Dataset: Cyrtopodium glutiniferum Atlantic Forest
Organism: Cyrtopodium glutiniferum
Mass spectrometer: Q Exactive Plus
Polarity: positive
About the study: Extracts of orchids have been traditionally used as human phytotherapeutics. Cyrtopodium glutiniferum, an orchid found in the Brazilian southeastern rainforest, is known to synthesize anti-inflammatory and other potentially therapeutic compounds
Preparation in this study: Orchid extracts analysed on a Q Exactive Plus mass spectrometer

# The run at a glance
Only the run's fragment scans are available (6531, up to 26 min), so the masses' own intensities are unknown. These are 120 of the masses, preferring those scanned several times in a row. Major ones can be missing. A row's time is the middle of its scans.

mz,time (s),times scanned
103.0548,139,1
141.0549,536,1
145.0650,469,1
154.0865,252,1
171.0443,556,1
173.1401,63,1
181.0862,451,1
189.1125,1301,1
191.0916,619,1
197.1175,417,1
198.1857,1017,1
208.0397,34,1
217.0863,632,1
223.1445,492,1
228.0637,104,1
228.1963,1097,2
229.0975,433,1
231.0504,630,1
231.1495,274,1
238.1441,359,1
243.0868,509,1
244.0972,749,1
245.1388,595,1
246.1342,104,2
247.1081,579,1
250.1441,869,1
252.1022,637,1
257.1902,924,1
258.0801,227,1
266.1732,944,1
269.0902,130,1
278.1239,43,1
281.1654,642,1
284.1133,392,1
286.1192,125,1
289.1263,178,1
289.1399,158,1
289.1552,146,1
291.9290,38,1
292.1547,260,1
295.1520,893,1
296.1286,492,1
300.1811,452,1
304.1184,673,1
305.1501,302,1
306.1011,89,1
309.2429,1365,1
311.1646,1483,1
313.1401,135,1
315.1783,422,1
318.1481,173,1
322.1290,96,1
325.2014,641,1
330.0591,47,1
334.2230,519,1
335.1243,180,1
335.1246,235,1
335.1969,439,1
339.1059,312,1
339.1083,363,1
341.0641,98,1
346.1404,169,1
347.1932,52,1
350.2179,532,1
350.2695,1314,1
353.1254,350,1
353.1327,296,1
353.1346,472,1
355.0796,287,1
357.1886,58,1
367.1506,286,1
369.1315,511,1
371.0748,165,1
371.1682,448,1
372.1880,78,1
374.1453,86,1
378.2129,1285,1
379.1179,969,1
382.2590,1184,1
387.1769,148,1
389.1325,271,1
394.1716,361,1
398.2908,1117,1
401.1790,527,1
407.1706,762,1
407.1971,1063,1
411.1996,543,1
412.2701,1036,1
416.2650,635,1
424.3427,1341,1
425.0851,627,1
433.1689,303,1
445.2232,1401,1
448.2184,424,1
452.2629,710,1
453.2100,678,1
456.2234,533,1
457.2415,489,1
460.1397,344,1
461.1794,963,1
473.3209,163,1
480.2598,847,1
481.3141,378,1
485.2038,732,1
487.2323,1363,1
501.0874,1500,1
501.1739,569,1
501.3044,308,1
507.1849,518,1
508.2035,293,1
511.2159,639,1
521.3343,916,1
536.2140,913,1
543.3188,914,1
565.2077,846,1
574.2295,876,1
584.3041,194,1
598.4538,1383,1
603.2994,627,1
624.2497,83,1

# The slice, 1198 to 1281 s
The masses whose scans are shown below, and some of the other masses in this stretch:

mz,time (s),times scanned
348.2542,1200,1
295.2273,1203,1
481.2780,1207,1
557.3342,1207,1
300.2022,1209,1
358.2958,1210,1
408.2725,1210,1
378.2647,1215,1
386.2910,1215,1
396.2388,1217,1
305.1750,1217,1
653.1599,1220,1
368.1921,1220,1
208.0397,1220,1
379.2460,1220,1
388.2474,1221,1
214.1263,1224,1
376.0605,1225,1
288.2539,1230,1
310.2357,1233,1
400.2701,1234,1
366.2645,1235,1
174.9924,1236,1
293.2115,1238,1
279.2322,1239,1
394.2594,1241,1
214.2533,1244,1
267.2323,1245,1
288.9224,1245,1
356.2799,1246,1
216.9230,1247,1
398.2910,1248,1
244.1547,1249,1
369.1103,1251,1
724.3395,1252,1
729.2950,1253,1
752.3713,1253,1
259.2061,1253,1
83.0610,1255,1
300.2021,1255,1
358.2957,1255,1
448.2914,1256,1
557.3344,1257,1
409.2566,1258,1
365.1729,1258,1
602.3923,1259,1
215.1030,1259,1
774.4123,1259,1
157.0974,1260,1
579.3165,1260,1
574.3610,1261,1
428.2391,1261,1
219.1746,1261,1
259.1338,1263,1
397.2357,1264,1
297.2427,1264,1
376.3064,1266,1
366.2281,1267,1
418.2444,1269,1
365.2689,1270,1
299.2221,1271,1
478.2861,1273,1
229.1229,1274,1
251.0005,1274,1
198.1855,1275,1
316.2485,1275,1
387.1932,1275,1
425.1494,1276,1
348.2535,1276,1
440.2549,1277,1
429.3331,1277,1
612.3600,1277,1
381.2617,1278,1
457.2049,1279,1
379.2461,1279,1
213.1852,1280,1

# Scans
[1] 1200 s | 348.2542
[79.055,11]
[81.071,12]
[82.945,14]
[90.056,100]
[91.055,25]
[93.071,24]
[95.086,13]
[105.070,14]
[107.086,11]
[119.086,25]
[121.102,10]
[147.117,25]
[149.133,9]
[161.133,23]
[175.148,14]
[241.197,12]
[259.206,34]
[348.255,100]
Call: The ion is C21H34NO3+. (p = 1.00). Class: Carboxylic acids and derivatives.
Peaks: m/z 79.055 C6H7+ | m/z 81.071 C6H9+ | m/z 90.056 C3H8NO2+ | m/z 91.055 C7H7+ | m/z 93.071 C7H9+ | m/z 95.086 C7H11+ | m/z 105.070 C8H9+ | m/z 107.086 C8H11+ | m/z 119.086 C9H11+ | m/z 121.102 C9H13+ | m/z 147.117 C11H15+ | m/z 149.133 C11H17+ | m/z 161.133 C12H17+ | m/z 175.148 C13H19+ | m/z 241.197 C18H25+ | m/z 348.255 C21H34NO3+ precursor

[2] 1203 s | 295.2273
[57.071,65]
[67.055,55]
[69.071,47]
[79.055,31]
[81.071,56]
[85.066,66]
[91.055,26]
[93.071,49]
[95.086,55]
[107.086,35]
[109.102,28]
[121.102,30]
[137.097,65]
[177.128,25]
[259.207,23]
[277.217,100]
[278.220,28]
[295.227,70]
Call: A weak lead: FA 18:3;O, C18H30O3, [M+H]+. (p = 0.50).
Peaks: m/z 57.071 C4H9+ | m/z 67.055 C5H7+ | m/z 69.071 C5H9+ | m/z 79.055 C6H7+ | m/z 81.071 C6H9+ | m/z 85.066 C5H9O+ | m/z 91.055 C7H7+ | m/z 93.071 C7H9+ | m/z 95.086 C7H11+ | m/z 107.086 C8H11+ | m/z 109.102 C8H13+ | m/z 121.102 C9H13+ | m/z 137.097 C9H13O+ | m/z 177.128 C12H17O+ | m/z 259.207 C18H27O+ loss of 2 H2O | m/z 277.217 C18H29O2+ loss of H2O | m/z 295.227 C18H31O3+ precursor

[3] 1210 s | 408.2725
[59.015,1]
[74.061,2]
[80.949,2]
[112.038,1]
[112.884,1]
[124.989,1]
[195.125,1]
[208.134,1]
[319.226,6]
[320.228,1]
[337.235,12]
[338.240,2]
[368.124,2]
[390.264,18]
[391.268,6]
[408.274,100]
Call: C21H39NNaO5+; most likely C21H39NO5 as [M+Na]+. No structure assigned. (p = 0.92).
Peaks: m/z 74.061 C3H8NO+ | m/z 112.038 C3H7NNaO2+ | m/z 208.134 C12H18NO2+ | m/z 319.226 C18H32NaO3+ loss of C3H7NO2 | m/z 390.264 C21H37NNaO4+ loss of H2O | m/z 408.274 C21H39NNaO5+ precursor

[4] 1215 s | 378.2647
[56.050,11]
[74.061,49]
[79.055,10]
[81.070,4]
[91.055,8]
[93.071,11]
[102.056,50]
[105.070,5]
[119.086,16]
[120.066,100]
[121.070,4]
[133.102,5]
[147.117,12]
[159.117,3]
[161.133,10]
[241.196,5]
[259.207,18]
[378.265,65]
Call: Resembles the [M+H]+ spectrum of FA 18:3 amide of threonine (m/z 380.2795); the precursor differs by -H2. That gives C22H35NO4 ([M+H]+). Reads as two fewer hydrogens (one more ring or double bond). Treat the relationship as a lead only.
Peaks: m/z 56.050 C3H6N+ | m/z 74.061 C3H8NO+ | m/z 79.055 C6H7+ | m/z 81.070 C6H9+ | m/z 91.055 C7H7+ | m/z 93.071 C7H9+ | m/z 102.056 C4H8NO2+ | m/z 105.070 C8H9+ | m/z 119.086 C9H11+ | m/z 120.066 C4H10NO3+ | m/z 133.102 C10H13+ | m/z 147.117 C11H15+ | m/z 159.117 C12H15+ | m/z 161.133 C12H17+ | m/z 241.196 C18H25+ | m/z 259.207 C18H27O+ | m/z 378.265 C22H36NO4+ precursor

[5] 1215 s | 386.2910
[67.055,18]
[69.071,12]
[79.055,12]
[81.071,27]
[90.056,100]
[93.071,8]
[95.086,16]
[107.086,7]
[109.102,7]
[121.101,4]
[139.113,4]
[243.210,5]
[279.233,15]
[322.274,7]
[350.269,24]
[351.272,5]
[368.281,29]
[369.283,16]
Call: Elutes with scan 3, and the two masses fit one molecule, C21H39NO5, as [M+Na]+ there and [M+H]+ here. A weak lead: FA 18:1;O2 amide of alanine, C21H39NO5, [M+H]+. (p = 0.60).
Peaks: m/z 67.055 C5H7+ | m/z 69.071 C5H9+ | m/z 79.055 C6H7+ | m/z 81.071 C6H9+ | m/z 90.056 C3H8NO2+ | m/z 93.071 C7H9+ | m/z 95.086 C7H11+ | m/z 107.086 C8H11+ | m/z 109.102 C8H13+ | m/z 121.101 C9H13+ | m/z 139.113 C9H15O+ | m/z 279.233 C18H31O2+ | m/z 368.281 C21H38NO4+ loss of H2O

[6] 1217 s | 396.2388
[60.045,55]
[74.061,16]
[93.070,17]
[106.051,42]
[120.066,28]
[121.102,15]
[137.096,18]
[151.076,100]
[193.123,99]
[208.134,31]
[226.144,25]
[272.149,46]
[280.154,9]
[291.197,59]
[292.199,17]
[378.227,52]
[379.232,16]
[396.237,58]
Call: Formula candidates: C21H34NO6+ 0.92. If C21H34NO6+: assigned product ions: 291.197 C18H27O3+, 226.144 C12H20NO3+, 208.134 C12H18NO2+, 193.123 C12H17O2+, 151.076 C9H11O2+, 137.096 C9H13O+, 121.102 C9H13+, 120.066 C4H10NO3+, 106.051 C3H8NO3+, 93.070 C7H9+, 74.061 C3H8NO+, 60.045 C2H6NO+. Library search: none.

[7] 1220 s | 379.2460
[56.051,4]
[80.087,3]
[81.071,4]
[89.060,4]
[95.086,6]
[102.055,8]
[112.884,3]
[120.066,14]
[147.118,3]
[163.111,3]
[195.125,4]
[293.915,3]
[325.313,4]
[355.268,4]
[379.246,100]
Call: Small ions: 147.118 C11H15+, 120.066 C4H10NO3+, 102.055 C4H8NO2+, 95.086 C7H11+, 89.060 C4H9O2+. Commonly read as 89.060 (polyethylene glycol unit), though other structures fit. No formula scored well. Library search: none.

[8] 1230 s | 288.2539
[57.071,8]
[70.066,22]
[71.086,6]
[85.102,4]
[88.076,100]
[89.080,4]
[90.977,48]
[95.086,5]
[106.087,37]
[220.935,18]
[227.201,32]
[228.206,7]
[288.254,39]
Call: [M+H]+ of C16H33NO3: Lauryl diethanolamide, CCCCCCCCCCCC(=O)N(CCO)CCO, or an isomer much like it. (p = 0.93). Class: Fatty Acyls.
Peaks: m/z 57.071 C4H9+ | m/z 70.066 C4H8N+ | m/z 71.086 C5H11+ | m/z 85.102 C6H13+ | m/z 88.076 C4H10NO+ | m/z 95.086 C7H11+ | m/z 106.087 C4H12NO2+ | m/z 227.201 C14H27O2+ loss of C2H7NO | m/z 288.254 C16H34NO3+ precursor

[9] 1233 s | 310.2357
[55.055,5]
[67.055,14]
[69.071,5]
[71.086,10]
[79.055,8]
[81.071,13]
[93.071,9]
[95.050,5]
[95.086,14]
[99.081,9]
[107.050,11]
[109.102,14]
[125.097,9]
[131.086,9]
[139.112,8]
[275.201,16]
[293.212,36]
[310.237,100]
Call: Appears at about the same time as scan 8, and together they fit one molecule, C16H33NO3, as [M+H]+ there and [M+Na]+ here. That would make the ion C16H33NNaO3+.
Peaks: m/z 55.055 C4H7+ | m/z 67.055 C5H7+ | m/z 69.071 C5H9+ | m/z 71.086 C5H11+ | m/z 79.055 C6H7+ | m/z 81.071 C6H9+ | m/z 93.071 C7H9+ | m/z 95.050 C6H7O+ | m/z 95.086 C7H11+ | m/z 99.081 C6H11O+ | m/z 107.050 C7H7O+ | m/z 109.102 C8H13+ | m/z 125.097 C8H13O+ | m/z 131.086 C10H11+ | m/z 139.112 C9H15O+ | m/z 310.237 C16H33NNaO3+ precursor

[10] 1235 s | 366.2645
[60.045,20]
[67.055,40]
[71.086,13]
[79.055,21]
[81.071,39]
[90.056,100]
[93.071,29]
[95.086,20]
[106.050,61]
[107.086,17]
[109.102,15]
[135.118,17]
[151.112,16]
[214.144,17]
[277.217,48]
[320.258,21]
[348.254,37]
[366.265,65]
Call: The ion is C21H36NO4+. (p = 1.00). Class: Carboxylic acids and derivatives.
Peaks: m/z 60.045 C2H6NO+ | m/z 67.055 C5H7+ | m/z 71.086 C5H11+ | m/z 79.055 C6H7+ | m/z 81.071 C6H9+ | m/z 90.056 C3H8NO2+ | m/z 93.071 C7H9+ | m/z 95.086 C7H11+ | m/z 106.050 C3H8NO3+ | m/z 107.086 C8H11+ | m/z 109.102 C8H13+ | m/z 135.118 C10H15+ | m/z 151.112 C10H15O+ | m/z 277.217 C18H29O2+ loss of C3H7NO2 | m/z 366.265 C21H36NO4+ precursor

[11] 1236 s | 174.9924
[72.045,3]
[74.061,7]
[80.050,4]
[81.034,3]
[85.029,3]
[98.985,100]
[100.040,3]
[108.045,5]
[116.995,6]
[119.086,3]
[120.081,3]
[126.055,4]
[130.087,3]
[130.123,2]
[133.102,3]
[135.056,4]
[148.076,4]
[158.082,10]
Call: No formula scored well. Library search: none.

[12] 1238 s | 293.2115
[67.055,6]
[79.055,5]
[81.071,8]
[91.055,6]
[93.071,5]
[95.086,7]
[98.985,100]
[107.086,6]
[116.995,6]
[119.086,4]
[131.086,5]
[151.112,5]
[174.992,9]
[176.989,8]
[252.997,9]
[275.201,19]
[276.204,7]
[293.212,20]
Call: The ion is C18H29O3+. Some main peaks are unassigned, so the spectrum may be mixed.

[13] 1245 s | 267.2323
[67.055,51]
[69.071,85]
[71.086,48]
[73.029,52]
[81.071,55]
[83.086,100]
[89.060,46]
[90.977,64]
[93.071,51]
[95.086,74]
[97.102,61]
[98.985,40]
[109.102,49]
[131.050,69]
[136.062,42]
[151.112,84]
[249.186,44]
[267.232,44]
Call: C17H31O2+; most likely C17H30O2 as [M+H]+. No structure assigned. (p = 0.94).
Peaks: m/z 67.055 C5H7+ | m/z 69.071 C5H9+ | m/z 71.086 C5H11+ | m/z 73.029 C3H5O2+ | m/z 81.071 C6H9+ | m/z 83.086 C6H11+ | m/z 93.071 C7H9+ | m/z 95.086 C7H11+ | m/z 97.102 C7H13+ | m/z 109.102 C8H13+ | m/z 151.112 C10H15O+ | m/z 267.232 C17H31O2+ precursor

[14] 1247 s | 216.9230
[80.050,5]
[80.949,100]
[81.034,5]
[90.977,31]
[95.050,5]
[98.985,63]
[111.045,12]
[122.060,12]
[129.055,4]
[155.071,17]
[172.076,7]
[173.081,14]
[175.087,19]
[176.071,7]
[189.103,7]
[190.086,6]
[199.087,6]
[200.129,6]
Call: No formula scored well. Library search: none.

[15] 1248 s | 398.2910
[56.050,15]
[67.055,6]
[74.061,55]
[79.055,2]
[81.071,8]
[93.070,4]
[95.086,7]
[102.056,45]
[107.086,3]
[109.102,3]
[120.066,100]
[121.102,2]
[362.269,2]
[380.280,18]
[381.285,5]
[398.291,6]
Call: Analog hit: FA 18:1 amide of homoserine | [M+H]+ | delta +13.9793 | +O -H2. So [M+H]+ of C22H39NO5. Probably CH2 oxidized to a carbonyl; the site is not known.
Peaks: m/z 56.050 C3H6N+ | m/z 67.055 C5H7+ | m/z 74.061 C3H8NO+ | m/z 79.055 C6H7+ | m/z 81.071 C6H9+ | m/z 93.070 C7H9+ | m/z 95.086 C7H11+ | m/z 102.056 C4H8NO2+ | m/z 107.086 C8H11+ | m/z 109.102 C8H13+ | m/z 120.066 C4H10NO3+ | m/z 121.102 C9H13+ | m/z 398.291 C22H40NO5+ precursor

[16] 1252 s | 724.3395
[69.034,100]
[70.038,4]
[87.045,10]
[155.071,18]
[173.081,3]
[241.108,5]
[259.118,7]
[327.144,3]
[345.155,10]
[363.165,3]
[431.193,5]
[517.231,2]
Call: C32H54NO17+; most likely C32H50O17 as [M+NH4]+. No structure assigned. (p = 0.93). Class: Carboxylic acids and derivatives.
Chance of each structure for C32H50O17 [M+NH4]+: CC(O)CC(=O)OC(C)CC(=O)OC(C)CC(=O)OC(C)CC(=O)OC(C)CC(=O)OC(C)CC(=O)OC(C)CC(=O)OC(C)CC(=O)O (in silico) 0.23 | not listed 0.77
Peaks: m/z 69.034 C4H5O+ | m/z 87.045 C4H7O2+ | m/z 155.071 C8H11O3+ | m/z 241.108 C12H17O5+ | m/z 259.118 C12H19O6+ | m/z 431.193 C20H31O10+

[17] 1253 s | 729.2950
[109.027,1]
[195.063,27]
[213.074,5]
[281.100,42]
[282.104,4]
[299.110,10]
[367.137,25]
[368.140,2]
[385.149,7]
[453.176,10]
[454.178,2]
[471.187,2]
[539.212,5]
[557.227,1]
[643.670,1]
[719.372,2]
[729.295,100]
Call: Appears at about the same time as scan 16, and the two masses fit one molecule, C32H50O17, as [M+NH4]+ there and [M+Na]+ here. The ion is then C32H50NaO17+.
Chance of each structure for C32H50O17 [M+Na]+: CC(O)CC(=O)OC(C)CC(=O)OC(C)CC(=O)OC(C)CC(=O)OC(C)CC(=O)OC(C)CC(=O)OC(C)CC(=O)OC(C)CC(=O)O (in silico) 0.23 | not listed 0.77
Peaks: m/z 195.063 C8H12NaO4+ | m/z 213.074 C8H14NaO5+ | m/z 281.100 C12H18NaO6+ | m/z 385.149 C16H26NaO9+ | m/z 453.176 C20H30NaO10+ | m/z 539.212 C24H36NaO12+ | m/z 729.295 C32H50NaO17+ precursor

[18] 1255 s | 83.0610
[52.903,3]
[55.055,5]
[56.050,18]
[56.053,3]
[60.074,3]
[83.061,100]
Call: Precursor loses HCN to 56.050. Small ions: 56.050 C3H6N+. No formula scored well. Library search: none.

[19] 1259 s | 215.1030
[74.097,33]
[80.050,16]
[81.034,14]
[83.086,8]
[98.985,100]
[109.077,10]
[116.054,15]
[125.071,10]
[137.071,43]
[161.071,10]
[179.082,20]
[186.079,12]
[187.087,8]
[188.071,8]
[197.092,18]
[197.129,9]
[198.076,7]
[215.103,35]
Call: C9H15N2O4+; most likely C9H14N2O4 as [M+H]+. No structure assigned. (p = 0.98). Class: Diazines.
Chance of each structure for C9H14N2O4 [M+H]+: 1-(5-methylpyrazin-2-yl)butane-1,2,3,4-tetrol, Cc1cnc(C(O)C(O)C(O)CO)cn1 0.05 | 1-(6-methylpyrazin-2-yl)butane-1,2,3,4-tetrol, Cc1cncc(C(O)C(O)C(O)CO)n1 0.05 | not listed 0.90
Peaks: m/z 74.097 C4H12N+ | m/z 80.050 C5H6N+ | m/z 81.034 C5H5O+ | m/z 83.086 C6H11+ | m/z 109.077 C6H9N2+ | m/z 125.071 C6H9N2O+ loss of C3H6O3 | m/z 137.071 C7H9N2O+ loss of C2H6O3 | m/z 161.071 C9H9N2O+ loss of 3 H2O | m/z 179.082 C9H11N2O2+ loss of 2 H2O | m/z 197.092 C9H13N2O3+ loss of H2O | m/z 198.076 C9H12NO4+ loss of NH3 | m/z 215.103 C9H15N2O4+ precursor

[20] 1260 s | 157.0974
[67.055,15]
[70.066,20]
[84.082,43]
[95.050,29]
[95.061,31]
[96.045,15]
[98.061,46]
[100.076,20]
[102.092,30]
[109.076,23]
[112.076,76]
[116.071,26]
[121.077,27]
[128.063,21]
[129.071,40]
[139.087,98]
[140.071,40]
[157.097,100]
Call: The ion is C7H13N2O2+. (p = 0.98).
Peaks: m/z 67.055 C5H7+ loss of C2H6N2O2 | m/z 70.066 C4H8N+ loss of C3H5NO2 | m/z 84.082 C5H10N+ loss of C2H3NO2 | m/z 95.050 C6H7O+ loss of CH6N2O | m/z 95.061 C5H7N2+ loss of C2H6O2 | m/z 96.045 C5H6NO+ loss of C2H7NO | m/z 98.061 C5H8NO+ loss of C2H5NO | m/z 100.076 C5H10NO+ loss of C2H3NO | m/z 102.092 C5H12NO+ loss of C2HNO | m/z 109.076 C6H9N2+ loss of CH4O2 | m/z 112.076 C6H10NO+ loss of CH3NO | m/z 116.071 C5H10NO2+ loss of C2H3N | m/z 121.077 C7H9N2+ loss of 2 H2O | m/z 139.087 C7H11N2O+ loss of H2O | m/z 140.071 C7H10NO2+ loss of NH3 | m/z 157.097 C7H13N2O2+ precursor

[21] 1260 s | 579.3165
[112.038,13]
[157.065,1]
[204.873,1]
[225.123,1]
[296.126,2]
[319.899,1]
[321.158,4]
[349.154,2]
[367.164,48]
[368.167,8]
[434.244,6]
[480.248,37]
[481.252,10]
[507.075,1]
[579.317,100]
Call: Best ion formula, uncertain: C30H44N4NaO6+. (p = 0.61).
Peaks: m/z 112.038 C3H7NNaO2+ | m/z 321.158 C15H21N4O4+ | m/z 434.244 C24H33N3NaO3+ | m/z 480.248 C25H35N3NaO5+ loss of C5H9NO | m/z 579.317 C30H44N4NaO6+ precursor

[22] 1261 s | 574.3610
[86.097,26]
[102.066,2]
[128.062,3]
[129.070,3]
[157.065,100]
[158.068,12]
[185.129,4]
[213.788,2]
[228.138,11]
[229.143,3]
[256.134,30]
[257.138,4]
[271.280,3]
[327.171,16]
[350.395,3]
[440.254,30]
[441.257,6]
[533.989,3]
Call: Tentatively Turnagainolide B, CCC(C)C1NC(=O)C(C)NC(=O)C(C(C)C)NC(=O)CC(C=Cc2ccccc2)OC(=O)C(C(C)C)NC1=O or a related isomer (C30H44N4O6, [M+NH4]+). (p = 0.52).
Peaks: m/z 86.097 C5H12N+ | m/z 157.065 C11H9O+ | m/z 228.138 C13H16N4+• | m/z 256.134 C16H18NO2+ | m/z 327.171 C19H23N2O3+

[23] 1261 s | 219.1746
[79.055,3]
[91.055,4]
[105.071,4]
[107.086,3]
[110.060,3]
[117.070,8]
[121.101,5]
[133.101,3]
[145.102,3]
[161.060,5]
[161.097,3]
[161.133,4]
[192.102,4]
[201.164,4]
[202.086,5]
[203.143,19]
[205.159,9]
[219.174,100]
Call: The ion is C15H23O+. (p = 1.00).
Chance of each structure for C15H24O2 [M+H-H2O]+: 3,5-Di-tert-butyl-4-hydroxybenzyl alcohol, CC(C)(C)c1cc(CO)cc(C(C)(C)C)c1O 0.07 | 2,6-di-tert-butyl-4-methoxyphenol, COc1cc(C(C)(C)C)c(O)c(C(C)(C)C)c1 0.04 | not listed 0.89
Peaks: m/z 79.055 C6H7+ | m/z 91.055 C7H7+ | m/z 105.071 C8H9+ | m/z 107.086 C8H11+ | m/z 117.070 C9H9+ | m/z 121.101 C9H13+ loss of C6H10O | m/z 133.101 C10H13+ loss of C5H10O | m/z 145.102 C11H13+ loss of C4H10O | m/z 161.097 C11H13O+ loss of C4H10 | m/z 161.133 C12H17+ loss of C3H6O | m/z 201.164 C15H21+ loss of H2O | m/z 205.159 C14H21O+ loss of CH2 | m/z 219.174 C15H23O+ precursor

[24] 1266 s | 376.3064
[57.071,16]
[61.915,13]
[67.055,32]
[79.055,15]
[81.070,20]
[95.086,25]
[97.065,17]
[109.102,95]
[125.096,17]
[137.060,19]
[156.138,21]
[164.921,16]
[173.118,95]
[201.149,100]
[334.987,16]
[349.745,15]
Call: The ion is C20H42NO5+. (p = 0.97).
Peaks: m/z 57.071 C4H9+ | m/z 67.055 C5H7+ | m/z 79.055 C6H7+ | m/z 81.070 C6H9+ | m/z 95.086 C7H11+ | m/z 97.065 C6H9O+ | m/z 109.102 C8H13+ | m/z 125.096 C8H13O+ | m/z 137.060 C8H9O2+ | m/z 156.138 C9H18NO+ | m/z 173.118 C9H17O3+ | m/z 201.149 C11H21O3+

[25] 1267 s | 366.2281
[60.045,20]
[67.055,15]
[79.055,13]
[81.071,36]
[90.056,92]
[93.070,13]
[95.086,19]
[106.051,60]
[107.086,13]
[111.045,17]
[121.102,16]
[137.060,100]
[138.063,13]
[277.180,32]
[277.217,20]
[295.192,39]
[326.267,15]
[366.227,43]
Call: C20H32NO5+; most likely C20H31NO5 as [M+H]+. No structure assigned. (p = 0.78).
Peaks: m/z 60.045 C2H6NO+ | m/z 67.055 C5H7+ | m/z 79.055 C6H7+ | m/z 81.071 C6H9+ | m/z 90.056 C3H8NO2+ | m/z 93.070 C7H9+ | m/z 95.086 C7H11+ | m/z 106.051 C3H8NO3+ | m/z 107.086 C8H11+ | m/z 111.045 C6H7O2+ | m/z 121.102 C9H13+ | m/z 137.060 C8H9O2+ | m/z 277.217 C18H29O2+ loss of C2H3NO3 | m/z 295.192 C17H27O4+ loss of C3H5NO | m/z 366.227 C20H32NO5+ precursor

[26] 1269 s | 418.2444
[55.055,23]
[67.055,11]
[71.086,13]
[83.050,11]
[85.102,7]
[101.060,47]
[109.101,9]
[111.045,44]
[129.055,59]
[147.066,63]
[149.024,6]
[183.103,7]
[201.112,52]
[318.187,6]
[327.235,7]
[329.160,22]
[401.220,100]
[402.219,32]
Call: The ion is C20H36NO8+. (p = 1.00).
Peaks: m/z 55.055 C4H7+ | m/z 67.055 C5H7+ | m/z 71.086 C5H11+ | m/z 83.050 C5H7O+ | m/z 85.102 C6H13+ | m/z 101.060 C5H9O2+ | m/z 109.101 C8H13+ | m/z 111.045 C6H7O2+ | m/z 129.055 C6H9O3+ | m/z 147.066 C6H11O4+ | m/z 149.024 C8H5O3+ | m/z 183.103 C10H15O3+ | m/z 329.160 C16H25O7+ loss of C4H11NO | m/z 401.220 C20H33O8+ loss of NH3

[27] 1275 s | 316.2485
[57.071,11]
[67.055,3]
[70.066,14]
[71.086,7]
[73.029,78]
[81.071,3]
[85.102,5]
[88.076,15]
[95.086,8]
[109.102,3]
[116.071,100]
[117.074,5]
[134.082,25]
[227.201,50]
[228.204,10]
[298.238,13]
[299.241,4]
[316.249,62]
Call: The ion is C17H34NO4+. (p = 1.00). Class: Fatty Acyls.
Peaks: m/z 57.071 C4H9+ | m/z 70.066 C4H8N+ | m/z 71.086 C5H11+ | m/z 73.029 C3H5O2+ | m/z 85.102 C6H13+ | m/z 88.076 C4H10NO+ | m/z 95.086 C7H11+ | m/z 116.071 C5H10NO2+ | m/z 134.082 C5H12NO3+ | m/z 227.201 C14H27O2+ loss of C3H7NO2 | m/z 316.249 C17H34NO4+ precursor

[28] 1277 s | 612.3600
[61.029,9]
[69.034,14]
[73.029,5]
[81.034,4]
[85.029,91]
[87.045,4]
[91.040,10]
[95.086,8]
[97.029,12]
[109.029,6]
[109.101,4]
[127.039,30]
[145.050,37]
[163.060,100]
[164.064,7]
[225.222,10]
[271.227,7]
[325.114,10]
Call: C28H54NO13+; most likely C28H50O13 as [M+NH4]+. No structure assigned. (p = 0.96). Class: Fatty Acyls.
Peaks: m/z 61.029 C2H5O2+ | m/z 69.034 C4H5O+ | m/z 73.029 C3H5O2+ | m/z 85.029 C4H5O2+ | m/z 87.045 C4H7O2+ | m/z 91.040 C3H7O3+ | m/z 95.086 C7H11+ | m/z 97.029 C5H5O2+ | m/z 109.029 C6H5O2+ | m/z 127.039 C6H7O3+ | m/z 145.050 C6H9O4+ | m/z 163.060 C6H11O5+ | m/z 225.222 C15H29O+ | m/z 325.114 C12H21O10+

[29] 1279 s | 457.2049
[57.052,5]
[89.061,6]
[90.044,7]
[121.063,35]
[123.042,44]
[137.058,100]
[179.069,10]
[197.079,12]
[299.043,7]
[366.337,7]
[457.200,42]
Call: Formula candidates: C20H34NaO10+ 0.48. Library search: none.

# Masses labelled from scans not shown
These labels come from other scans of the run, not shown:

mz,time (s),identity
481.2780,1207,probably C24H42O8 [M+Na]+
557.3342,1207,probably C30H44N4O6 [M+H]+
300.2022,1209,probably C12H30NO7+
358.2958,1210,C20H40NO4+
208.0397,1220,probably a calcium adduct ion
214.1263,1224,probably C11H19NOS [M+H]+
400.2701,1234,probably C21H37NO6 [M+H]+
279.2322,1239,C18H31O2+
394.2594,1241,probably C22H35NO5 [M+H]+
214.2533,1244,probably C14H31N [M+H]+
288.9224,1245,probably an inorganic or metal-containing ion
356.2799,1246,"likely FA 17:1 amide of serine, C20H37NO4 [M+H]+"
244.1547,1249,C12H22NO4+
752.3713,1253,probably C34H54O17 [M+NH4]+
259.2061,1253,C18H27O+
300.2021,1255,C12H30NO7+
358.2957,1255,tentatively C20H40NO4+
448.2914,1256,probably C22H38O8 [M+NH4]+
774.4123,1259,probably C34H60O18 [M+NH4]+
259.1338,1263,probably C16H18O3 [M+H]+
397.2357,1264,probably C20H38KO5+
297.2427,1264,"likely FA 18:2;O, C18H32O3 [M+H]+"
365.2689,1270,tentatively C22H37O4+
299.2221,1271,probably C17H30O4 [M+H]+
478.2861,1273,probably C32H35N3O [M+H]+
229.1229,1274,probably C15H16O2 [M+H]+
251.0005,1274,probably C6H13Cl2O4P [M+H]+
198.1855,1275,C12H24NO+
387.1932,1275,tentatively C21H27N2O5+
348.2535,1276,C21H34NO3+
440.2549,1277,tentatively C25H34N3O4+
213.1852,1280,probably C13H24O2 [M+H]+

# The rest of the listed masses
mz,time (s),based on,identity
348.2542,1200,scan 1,C21H34NO3+
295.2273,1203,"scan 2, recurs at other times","tentatively FA 18:3;O, C18H30O3 [M+H]+ (perhaps background, or a peak's tail)"
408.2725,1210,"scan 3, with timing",probably [M+Na]+ of the molecule that gives 386.2910 (tentatively FA 18:1;O2 amide of alanine)
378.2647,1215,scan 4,probably C22H35NO4 [M+H]+
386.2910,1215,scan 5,"tentatively FA 18:1;O2 amide of alanine, C21H39NO5 [M+H]+"
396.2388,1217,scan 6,unlabelled
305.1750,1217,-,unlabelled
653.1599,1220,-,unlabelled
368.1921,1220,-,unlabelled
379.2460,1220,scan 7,unlabelled
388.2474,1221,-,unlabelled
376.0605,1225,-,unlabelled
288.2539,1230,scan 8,"Lauryl diethanolamide or an isomer, C16H33NO3 [M+H]+, usually a lab contaminant"
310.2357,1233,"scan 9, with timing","probably [M+Na]+ of the molecule that gives 288.2539 (Lauryl diethanolamide or an isomer), usually a lab contaminant"
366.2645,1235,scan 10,C21H36NO4+
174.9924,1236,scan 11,unlabelled
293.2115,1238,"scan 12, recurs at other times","probably C18H29O3+ (the spectrum may be mixed) (perhaps background, or a peak's tail)"
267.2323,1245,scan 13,probably C17H30O2 [M+H]+
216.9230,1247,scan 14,unlabelled
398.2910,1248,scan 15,probably C22H39NO5 [M+H]+
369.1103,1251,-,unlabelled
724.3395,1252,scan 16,probably C32H50O17 [M+NH4]+
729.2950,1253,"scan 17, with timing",probably [M+Na]+ of the molecule that gives 724.3395 (C32H50O17)
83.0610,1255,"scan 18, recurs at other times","unlabelled (perhaps background, or a peak's tail)"
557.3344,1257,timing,probably [M+H]+ of the molecule that gives 574.3610 (tentatively Turnagainolide B or an isomer)
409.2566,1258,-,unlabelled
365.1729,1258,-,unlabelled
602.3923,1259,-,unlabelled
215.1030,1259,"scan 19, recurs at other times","probably C9H14N2O4 [M+H]+ (perhaps background, or a peak's tail)"
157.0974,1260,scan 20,C7H13N2O2+
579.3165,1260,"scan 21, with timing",probably [M+Na]+ of the molecule that gives 574.3610 (tentatively Turnagainolide B or an isomer)
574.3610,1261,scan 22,"tentatively Turnagainolide B or an isomer, C30H44N4O6 [M+NH4]+"
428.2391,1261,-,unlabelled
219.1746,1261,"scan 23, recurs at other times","C15H23O+ (perhaps background, or a peak's tail)"
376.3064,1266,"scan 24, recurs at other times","C20H42NO5+ (perhaps background, or a peak's tail)"
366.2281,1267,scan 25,probably C20H31NO5 [M+H]+
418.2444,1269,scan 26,C20H36NO8+
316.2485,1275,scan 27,C17H34NO4+
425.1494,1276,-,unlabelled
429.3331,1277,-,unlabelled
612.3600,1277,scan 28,probably C28H50O13 [M+NH4]+
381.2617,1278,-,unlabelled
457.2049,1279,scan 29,unlabelled
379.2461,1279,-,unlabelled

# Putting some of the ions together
- At 1215 s, 2 masses probably come from one molecule, tentatively FA 18:1;O2 amide of alanine (C21H39NO5): 386.2910 [M+H]+ and 408.2725 [M+Na]+.
- At 1230 s, 2 masses probably come from one molecule, Lauryl diethanolamide or an isomer (C16H33NO3), usually a lab contaminant: 288.2539 [M+H]+ and 310.2357 [M+Na]+.
- At 1252 s, 2 masses probably come from one molecule, C32H50O17: 724.3395 [M+NH4]+ and 729.2950 [M+Na]+.
- At 1261 s, 3 masses probably come from one molecule, tentatively Turnagainolide B or an isomer (C30H44N4O6): 574.3610 [M+NH4]+, 557.3344 [M+H]+ and 579.3165 [M+Na]+.